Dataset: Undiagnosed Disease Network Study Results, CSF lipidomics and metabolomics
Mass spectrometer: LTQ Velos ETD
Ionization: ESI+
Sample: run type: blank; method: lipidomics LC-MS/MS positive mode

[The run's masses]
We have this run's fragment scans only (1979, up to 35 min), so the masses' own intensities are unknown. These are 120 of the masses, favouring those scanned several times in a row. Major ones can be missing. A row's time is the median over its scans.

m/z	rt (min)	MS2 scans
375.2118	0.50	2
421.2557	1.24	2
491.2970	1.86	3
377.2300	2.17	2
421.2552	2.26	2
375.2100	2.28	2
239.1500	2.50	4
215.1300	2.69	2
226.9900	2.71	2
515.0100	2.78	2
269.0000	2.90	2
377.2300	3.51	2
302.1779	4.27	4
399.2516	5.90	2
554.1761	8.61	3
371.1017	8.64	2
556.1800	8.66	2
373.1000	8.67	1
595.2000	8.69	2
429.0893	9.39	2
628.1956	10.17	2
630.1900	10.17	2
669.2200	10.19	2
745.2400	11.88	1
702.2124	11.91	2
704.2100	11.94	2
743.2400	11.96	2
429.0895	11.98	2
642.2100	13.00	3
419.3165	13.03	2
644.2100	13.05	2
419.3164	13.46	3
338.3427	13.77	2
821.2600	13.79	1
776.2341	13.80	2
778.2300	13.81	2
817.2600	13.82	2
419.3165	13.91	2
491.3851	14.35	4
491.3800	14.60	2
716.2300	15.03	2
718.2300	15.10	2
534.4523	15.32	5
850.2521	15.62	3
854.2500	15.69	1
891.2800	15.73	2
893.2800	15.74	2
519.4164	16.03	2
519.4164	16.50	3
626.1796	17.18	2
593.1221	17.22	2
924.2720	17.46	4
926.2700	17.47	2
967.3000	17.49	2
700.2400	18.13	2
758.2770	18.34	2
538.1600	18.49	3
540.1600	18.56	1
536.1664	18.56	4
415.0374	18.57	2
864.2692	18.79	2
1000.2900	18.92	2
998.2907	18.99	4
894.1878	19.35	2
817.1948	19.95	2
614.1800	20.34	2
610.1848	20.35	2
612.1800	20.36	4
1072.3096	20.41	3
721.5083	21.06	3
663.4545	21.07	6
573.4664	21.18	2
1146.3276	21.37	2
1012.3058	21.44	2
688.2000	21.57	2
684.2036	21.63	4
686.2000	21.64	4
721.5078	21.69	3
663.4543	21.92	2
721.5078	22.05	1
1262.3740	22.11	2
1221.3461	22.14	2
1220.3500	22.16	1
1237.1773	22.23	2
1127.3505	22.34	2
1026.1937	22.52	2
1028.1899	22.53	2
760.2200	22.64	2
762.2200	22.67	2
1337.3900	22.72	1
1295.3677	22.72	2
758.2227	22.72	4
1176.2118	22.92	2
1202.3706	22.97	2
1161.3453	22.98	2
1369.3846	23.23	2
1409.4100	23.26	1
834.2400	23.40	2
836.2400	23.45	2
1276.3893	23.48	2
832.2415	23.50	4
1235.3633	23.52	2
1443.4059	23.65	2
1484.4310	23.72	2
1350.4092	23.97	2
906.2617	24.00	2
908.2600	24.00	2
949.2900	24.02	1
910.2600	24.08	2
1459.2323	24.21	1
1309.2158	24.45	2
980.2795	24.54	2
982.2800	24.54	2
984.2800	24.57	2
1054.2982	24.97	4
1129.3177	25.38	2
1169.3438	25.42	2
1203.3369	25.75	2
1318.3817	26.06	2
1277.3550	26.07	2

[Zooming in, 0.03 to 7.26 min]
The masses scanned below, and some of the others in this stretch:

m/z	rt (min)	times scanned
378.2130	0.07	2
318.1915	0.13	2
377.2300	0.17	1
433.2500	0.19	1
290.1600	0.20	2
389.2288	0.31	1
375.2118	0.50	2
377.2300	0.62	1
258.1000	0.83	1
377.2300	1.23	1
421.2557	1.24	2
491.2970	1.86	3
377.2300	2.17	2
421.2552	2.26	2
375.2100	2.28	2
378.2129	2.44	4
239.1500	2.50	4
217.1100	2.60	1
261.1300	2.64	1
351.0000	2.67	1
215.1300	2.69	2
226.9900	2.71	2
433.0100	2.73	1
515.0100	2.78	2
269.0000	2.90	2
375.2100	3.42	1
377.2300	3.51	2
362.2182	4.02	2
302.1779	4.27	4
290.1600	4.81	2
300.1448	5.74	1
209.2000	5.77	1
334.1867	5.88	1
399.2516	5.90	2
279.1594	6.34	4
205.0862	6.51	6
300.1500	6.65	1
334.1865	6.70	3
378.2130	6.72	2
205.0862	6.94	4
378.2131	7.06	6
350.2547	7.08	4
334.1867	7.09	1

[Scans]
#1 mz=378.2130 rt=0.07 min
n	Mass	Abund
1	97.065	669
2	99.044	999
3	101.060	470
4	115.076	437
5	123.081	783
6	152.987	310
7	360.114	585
C17H32NO8+; most likely C17H28O8 as [M+NH4]+. No structure assigned. Confidence 0.74.
Peak formulas, by exact mass:
  97.065 C6H9O+
  99.044 C5H7O2+
  101.060 C5H9O2+
  115.076 C6H11O2+
  123.081 C8H11O+

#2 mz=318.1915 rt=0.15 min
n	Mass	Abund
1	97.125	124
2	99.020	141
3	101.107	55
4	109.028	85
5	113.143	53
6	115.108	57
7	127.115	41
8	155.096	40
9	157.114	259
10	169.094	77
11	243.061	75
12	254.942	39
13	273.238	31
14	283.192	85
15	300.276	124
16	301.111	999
Ion formula C15H28NO6+; adduct and structure open. A better scan would help confirm this. Some main peaks are unassigned, so the spectrum may be mixed.

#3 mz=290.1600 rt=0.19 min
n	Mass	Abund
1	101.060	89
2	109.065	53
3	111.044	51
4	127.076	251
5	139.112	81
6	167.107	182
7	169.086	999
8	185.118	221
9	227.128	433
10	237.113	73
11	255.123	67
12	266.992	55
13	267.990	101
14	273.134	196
C13H24NO6+; most likely C13H20O6 as [M+NH4]+. No structure assigned. Confidence 0.82.
Peak formulas, by exact mass:
  101.060 C5H9O2+ loss of C8H15NO4
  109.065 C7H9O+ loss of C6H15NO5
  111.044 C6H7O2+ loss of C7H17NO4
  127.076 C7H11O2+ loss of C6H13NO4
  139.112 C9H15O+ loss of C4H9NO5
  167.107 C10H15O2+ loss of C3H9NO4
  169.086 C9H13O3+ loss of C4H11NO3
  185.118 C10H17O3+ loss of C3H7NO3
  227.128 C12H19O4+ loss of CH5NO2
  237.113 C13H17O4+ loss of 2 H2O + NH3
  255.123 C13H19O5+ loss of H2O + NH3
  273.134 C13H21O6+ loss of NH3

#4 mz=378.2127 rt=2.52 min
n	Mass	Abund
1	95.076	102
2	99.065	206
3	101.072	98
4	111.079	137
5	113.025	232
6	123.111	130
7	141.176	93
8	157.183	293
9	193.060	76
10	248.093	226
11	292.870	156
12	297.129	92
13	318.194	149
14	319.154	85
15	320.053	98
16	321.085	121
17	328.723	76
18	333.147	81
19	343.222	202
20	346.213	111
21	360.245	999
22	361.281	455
Precursor loses C2H4O2 to 318.194. By mass alone: 113.025 C5H5O3+, 101.072 C4H9N2O+.

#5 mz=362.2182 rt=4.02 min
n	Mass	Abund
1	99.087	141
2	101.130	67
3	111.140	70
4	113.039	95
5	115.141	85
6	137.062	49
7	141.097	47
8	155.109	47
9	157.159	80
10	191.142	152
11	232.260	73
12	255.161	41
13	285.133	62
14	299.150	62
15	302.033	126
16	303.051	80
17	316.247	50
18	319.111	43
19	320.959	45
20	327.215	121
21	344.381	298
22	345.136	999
Ion formula C17H32NO7+; adduct and structure open. A better scan would help confirm this. Some main peaks are unassigned, so the spectrum may be mixed.

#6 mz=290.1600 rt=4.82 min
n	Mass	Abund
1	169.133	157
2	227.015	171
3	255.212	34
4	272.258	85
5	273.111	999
Ion formula C13H24NO6+; adduct and structure open. A better scan would help confirm this. Some main peaks are unassigned, so the spectrum may be mixed.

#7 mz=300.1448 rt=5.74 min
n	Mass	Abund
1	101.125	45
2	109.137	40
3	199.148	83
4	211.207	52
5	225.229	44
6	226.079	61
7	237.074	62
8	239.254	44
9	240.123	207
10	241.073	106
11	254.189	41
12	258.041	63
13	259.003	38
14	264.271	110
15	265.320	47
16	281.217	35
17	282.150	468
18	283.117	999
Precursor loses NH3 to 283.117, C3H9N to 241.073, C2H4O2 to 240.123.

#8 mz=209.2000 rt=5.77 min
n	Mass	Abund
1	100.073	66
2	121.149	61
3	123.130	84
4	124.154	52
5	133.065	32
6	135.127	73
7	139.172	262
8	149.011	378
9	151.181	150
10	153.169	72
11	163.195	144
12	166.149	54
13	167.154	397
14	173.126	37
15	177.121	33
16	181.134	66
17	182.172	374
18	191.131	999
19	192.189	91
Precursor loses C3H6 to 167.154, CH2O2 to 163.195.

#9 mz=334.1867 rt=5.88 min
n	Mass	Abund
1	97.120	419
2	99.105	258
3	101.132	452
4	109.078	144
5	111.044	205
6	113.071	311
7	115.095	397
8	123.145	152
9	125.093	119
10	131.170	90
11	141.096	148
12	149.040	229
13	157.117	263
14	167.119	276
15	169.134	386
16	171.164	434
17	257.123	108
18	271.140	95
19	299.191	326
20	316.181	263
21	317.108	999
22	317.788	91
By mass alone: 109.078 C6H9N2+, 101.132 C7H17+.

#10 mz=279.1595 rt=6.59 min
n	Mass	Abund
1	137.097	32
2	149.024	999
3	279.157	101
[M+H]+ of C16H22O4; a weak lead is Dibutyl phthalate, CCCCOC(=O)c1ccccc1C(=O)OCCCC or something close to it. Confidence 0.51.
Peak formulas, by exact mass:
  149.024 C8H5O3+ loss of C8H18O
  279.157 C16H23O4+ (precursor)

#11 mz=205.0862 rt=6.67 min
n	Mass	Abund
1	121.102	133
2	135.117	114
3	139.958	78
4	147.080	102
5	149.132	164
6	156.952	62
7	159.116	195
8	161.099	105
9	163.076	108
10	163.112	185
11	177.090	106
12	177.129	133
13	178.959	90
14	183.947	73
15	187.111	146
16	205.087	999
Best ion formula, uncertain: C12H13O3+. A better scan would help confirm this.

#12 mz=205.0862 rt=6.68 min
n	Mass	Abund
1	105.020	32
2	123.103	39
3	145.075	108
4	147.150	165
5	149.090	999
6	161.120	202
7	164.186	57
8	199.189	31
Best ion formula, uncertain: C12H13O3+. A better scan would help confirm this. Some main peaks are unassigned, so the spectrum may be mixed.

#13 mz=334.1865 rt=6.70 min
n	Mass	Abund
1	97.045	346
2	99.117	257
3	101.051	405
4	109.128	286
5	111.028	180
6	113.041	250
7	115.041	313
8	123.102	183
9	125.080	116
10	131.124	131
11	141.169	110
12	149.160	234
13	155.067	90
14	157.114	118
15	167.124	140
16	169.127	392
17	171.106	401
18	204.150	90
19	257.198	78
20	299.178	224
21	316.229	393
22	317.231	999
By mass alone: 99.117 C7H15+.

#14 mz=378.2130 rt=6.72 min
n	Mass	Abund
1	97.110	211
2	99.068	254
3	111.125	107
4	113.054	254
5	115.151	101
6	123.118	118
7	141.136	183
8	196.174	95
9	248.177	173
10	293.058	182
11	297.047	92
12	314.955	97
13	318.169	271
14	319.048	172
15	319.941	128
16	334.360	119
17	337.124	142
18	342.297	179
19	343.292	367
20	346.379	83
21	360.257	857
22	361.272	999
By mass alone: 123.118 C9H15+.

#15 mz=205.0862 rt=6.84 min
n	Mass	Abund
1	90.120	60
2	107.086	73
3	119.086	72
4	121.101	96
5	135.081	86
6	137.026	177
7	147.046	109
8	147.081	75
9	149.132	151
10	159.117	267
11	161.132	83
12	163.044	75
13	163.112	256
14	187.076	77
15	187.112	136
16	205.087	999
Ion formula C12H13O3+; adduct and structure open. A better scan would help confirm this.

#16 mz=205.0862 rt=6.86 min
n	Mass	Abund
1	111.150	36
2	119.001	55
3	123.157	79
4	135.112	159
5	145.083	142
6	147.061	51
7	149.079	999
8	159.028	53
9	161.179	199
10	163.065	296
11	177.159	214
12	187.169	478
Ion formula C12H13O3+; adduct and structure open. A better scan would help confirm this. Some main peaks are unassigned, so the spectrum may be mixed.

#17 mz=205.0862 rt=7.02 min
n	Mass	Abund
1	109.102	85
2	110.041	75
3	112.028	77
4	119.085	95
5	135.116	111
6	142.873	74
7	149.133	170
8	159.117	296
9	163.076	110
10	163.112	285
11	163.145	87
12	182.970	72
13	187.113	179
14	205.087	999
Best ion formula, uncertain: C12H13O3+. A better scan would help confirm this.

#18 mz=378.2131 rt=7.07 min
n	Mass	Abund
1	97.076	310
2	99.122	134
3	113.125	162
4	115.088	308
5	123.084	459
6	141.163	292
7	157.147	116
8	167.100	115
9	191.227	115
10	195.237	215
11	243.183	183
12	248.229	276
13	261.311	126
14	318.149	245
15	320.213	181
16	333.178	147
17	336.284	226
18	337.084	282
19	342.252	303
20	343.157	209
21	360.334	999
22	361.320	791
By mass alone: 141.163 C10H21+, 115.088 C5H11N2O+.

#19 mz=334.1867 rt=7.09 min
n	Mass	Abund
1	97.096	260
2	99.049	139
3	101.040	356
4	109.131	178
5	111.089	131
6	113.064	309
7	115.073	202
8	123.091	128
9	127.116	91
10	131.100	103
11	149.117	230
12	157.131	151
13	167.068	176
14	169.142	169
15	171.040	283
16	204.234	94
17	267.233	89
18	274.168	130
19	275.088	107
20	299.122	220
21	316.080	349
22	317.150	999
Precursor loses C2H4O2 to 274.168. By mass alone: 149.117 C7H17O3+.

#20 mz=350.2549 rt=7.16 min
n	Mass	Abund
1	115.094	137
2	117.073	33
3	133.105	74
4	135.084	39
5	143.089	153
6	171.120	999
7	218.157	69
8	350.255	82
Ranked ion formulas (unconfirmed): C18H40NOS2+ 0.14.

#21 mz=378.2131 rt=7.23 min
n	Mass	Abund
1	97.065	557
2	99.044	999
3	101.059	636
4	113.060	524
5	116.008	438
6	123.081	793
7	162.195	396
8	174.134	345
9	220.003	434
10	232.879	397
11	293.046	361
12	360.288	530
Best ion formula, uncertain: C17H32NO8+. The call may need more than this one scan. Confidence 0.56.
Structure candidates for C17H28O8 [M+NH4]+, most likely first:
  0.13 C(OCC(COCC1CO1)(COCC1CO1)COCC1CO1)C1CO1
  0.87 something else
Peak formulas, by exact mass:
  97.065 C6H9O+
  99.044 C5H7O2+
  101.059 C5H9O2+
  113.060 C6H9O2+
  123.081 C8H11O+

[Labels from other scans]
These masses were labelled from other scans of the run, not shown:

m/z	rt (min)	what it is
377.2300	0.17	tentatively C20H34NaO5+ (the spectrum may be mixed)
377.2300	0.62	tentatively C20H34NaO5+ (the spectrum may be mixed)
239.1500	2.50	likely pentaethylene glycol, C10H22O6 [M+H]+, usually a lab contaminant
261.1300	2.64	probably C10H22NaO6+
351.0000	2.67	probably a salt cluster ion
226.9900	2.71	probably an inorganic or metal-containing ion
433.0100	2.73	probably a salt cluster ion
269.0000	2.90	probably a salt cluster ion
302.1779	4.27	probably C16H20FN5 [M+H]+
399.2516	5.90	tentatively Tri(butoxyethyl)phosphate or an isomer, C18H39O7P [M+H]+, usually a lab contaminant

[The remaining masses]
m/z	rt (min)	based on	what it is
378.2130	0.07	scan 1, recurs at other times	probably C17H28O8 [M+NH4]+ (perhaps background, or a peak's tail)
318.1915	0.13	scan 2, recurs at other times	probably C15H28NO6+ (the spectrum may be mixed) (perhaps background, or a peak's tail)
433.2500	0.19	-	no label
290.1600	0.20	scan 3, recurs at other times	probably C13H20O6 [M+NH4]+ (perhaps background, or a peak's tail)
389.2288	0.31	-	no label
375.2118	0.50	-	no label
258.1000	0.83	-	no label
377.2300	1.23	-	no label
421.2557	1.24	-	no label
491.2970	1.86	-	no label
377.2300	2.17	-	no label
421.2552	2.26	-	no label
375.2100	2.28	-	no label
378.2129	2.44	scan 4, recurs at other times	no label (perhaps background, or a peak's tail)
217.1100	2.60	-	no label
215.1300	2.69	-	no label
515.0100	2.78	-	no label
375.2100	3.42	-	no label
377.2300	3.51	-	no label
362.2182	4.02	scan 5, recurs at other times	probably C17H32NO7+ (the spectrum may be mixed) (perhaps background, or a peak's tail)
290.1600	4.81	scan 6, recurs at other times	probably C13H24NO6+ (the spectrum may be mixed) (perhaps background, or a peak's tail)
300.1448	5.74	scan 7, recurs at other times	no label (perhaps background, or a peak's tail)
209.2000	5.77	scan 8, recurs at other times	no label (perhaps background, or a peak's tail)
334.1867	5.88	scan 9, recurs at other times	no label (perhaps background, or a peak's tail)
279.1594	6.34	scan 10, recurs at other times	tentatively Dibutyl phthalate or an isomer, C16H22O4 [M+H]+, usually a lab contaminant (perhaps background, or a peak's tail)
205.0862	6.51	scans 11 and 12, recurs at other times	tentatively C12H13O3+ (perhaps background, or a peak's tail)
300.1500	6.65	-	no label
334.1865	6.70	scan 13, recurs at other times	no label (perhaps background, or a peak's tail)
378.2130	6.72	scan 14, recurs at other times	no label (perhaps background, or a peak's tail)
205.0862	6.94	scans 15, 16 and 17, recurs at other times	probably C12H13O3+ (perhaps background, or a peak's tail)
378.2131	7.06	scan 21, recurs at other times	tentatively C17H32NO8+ (perhaps background, or a peak's tail)
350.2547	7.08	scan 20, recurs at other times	no label (perhaps background, or a peak's tail)
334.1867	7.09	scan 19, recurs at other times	no label (perhaps background, or a peak's tail)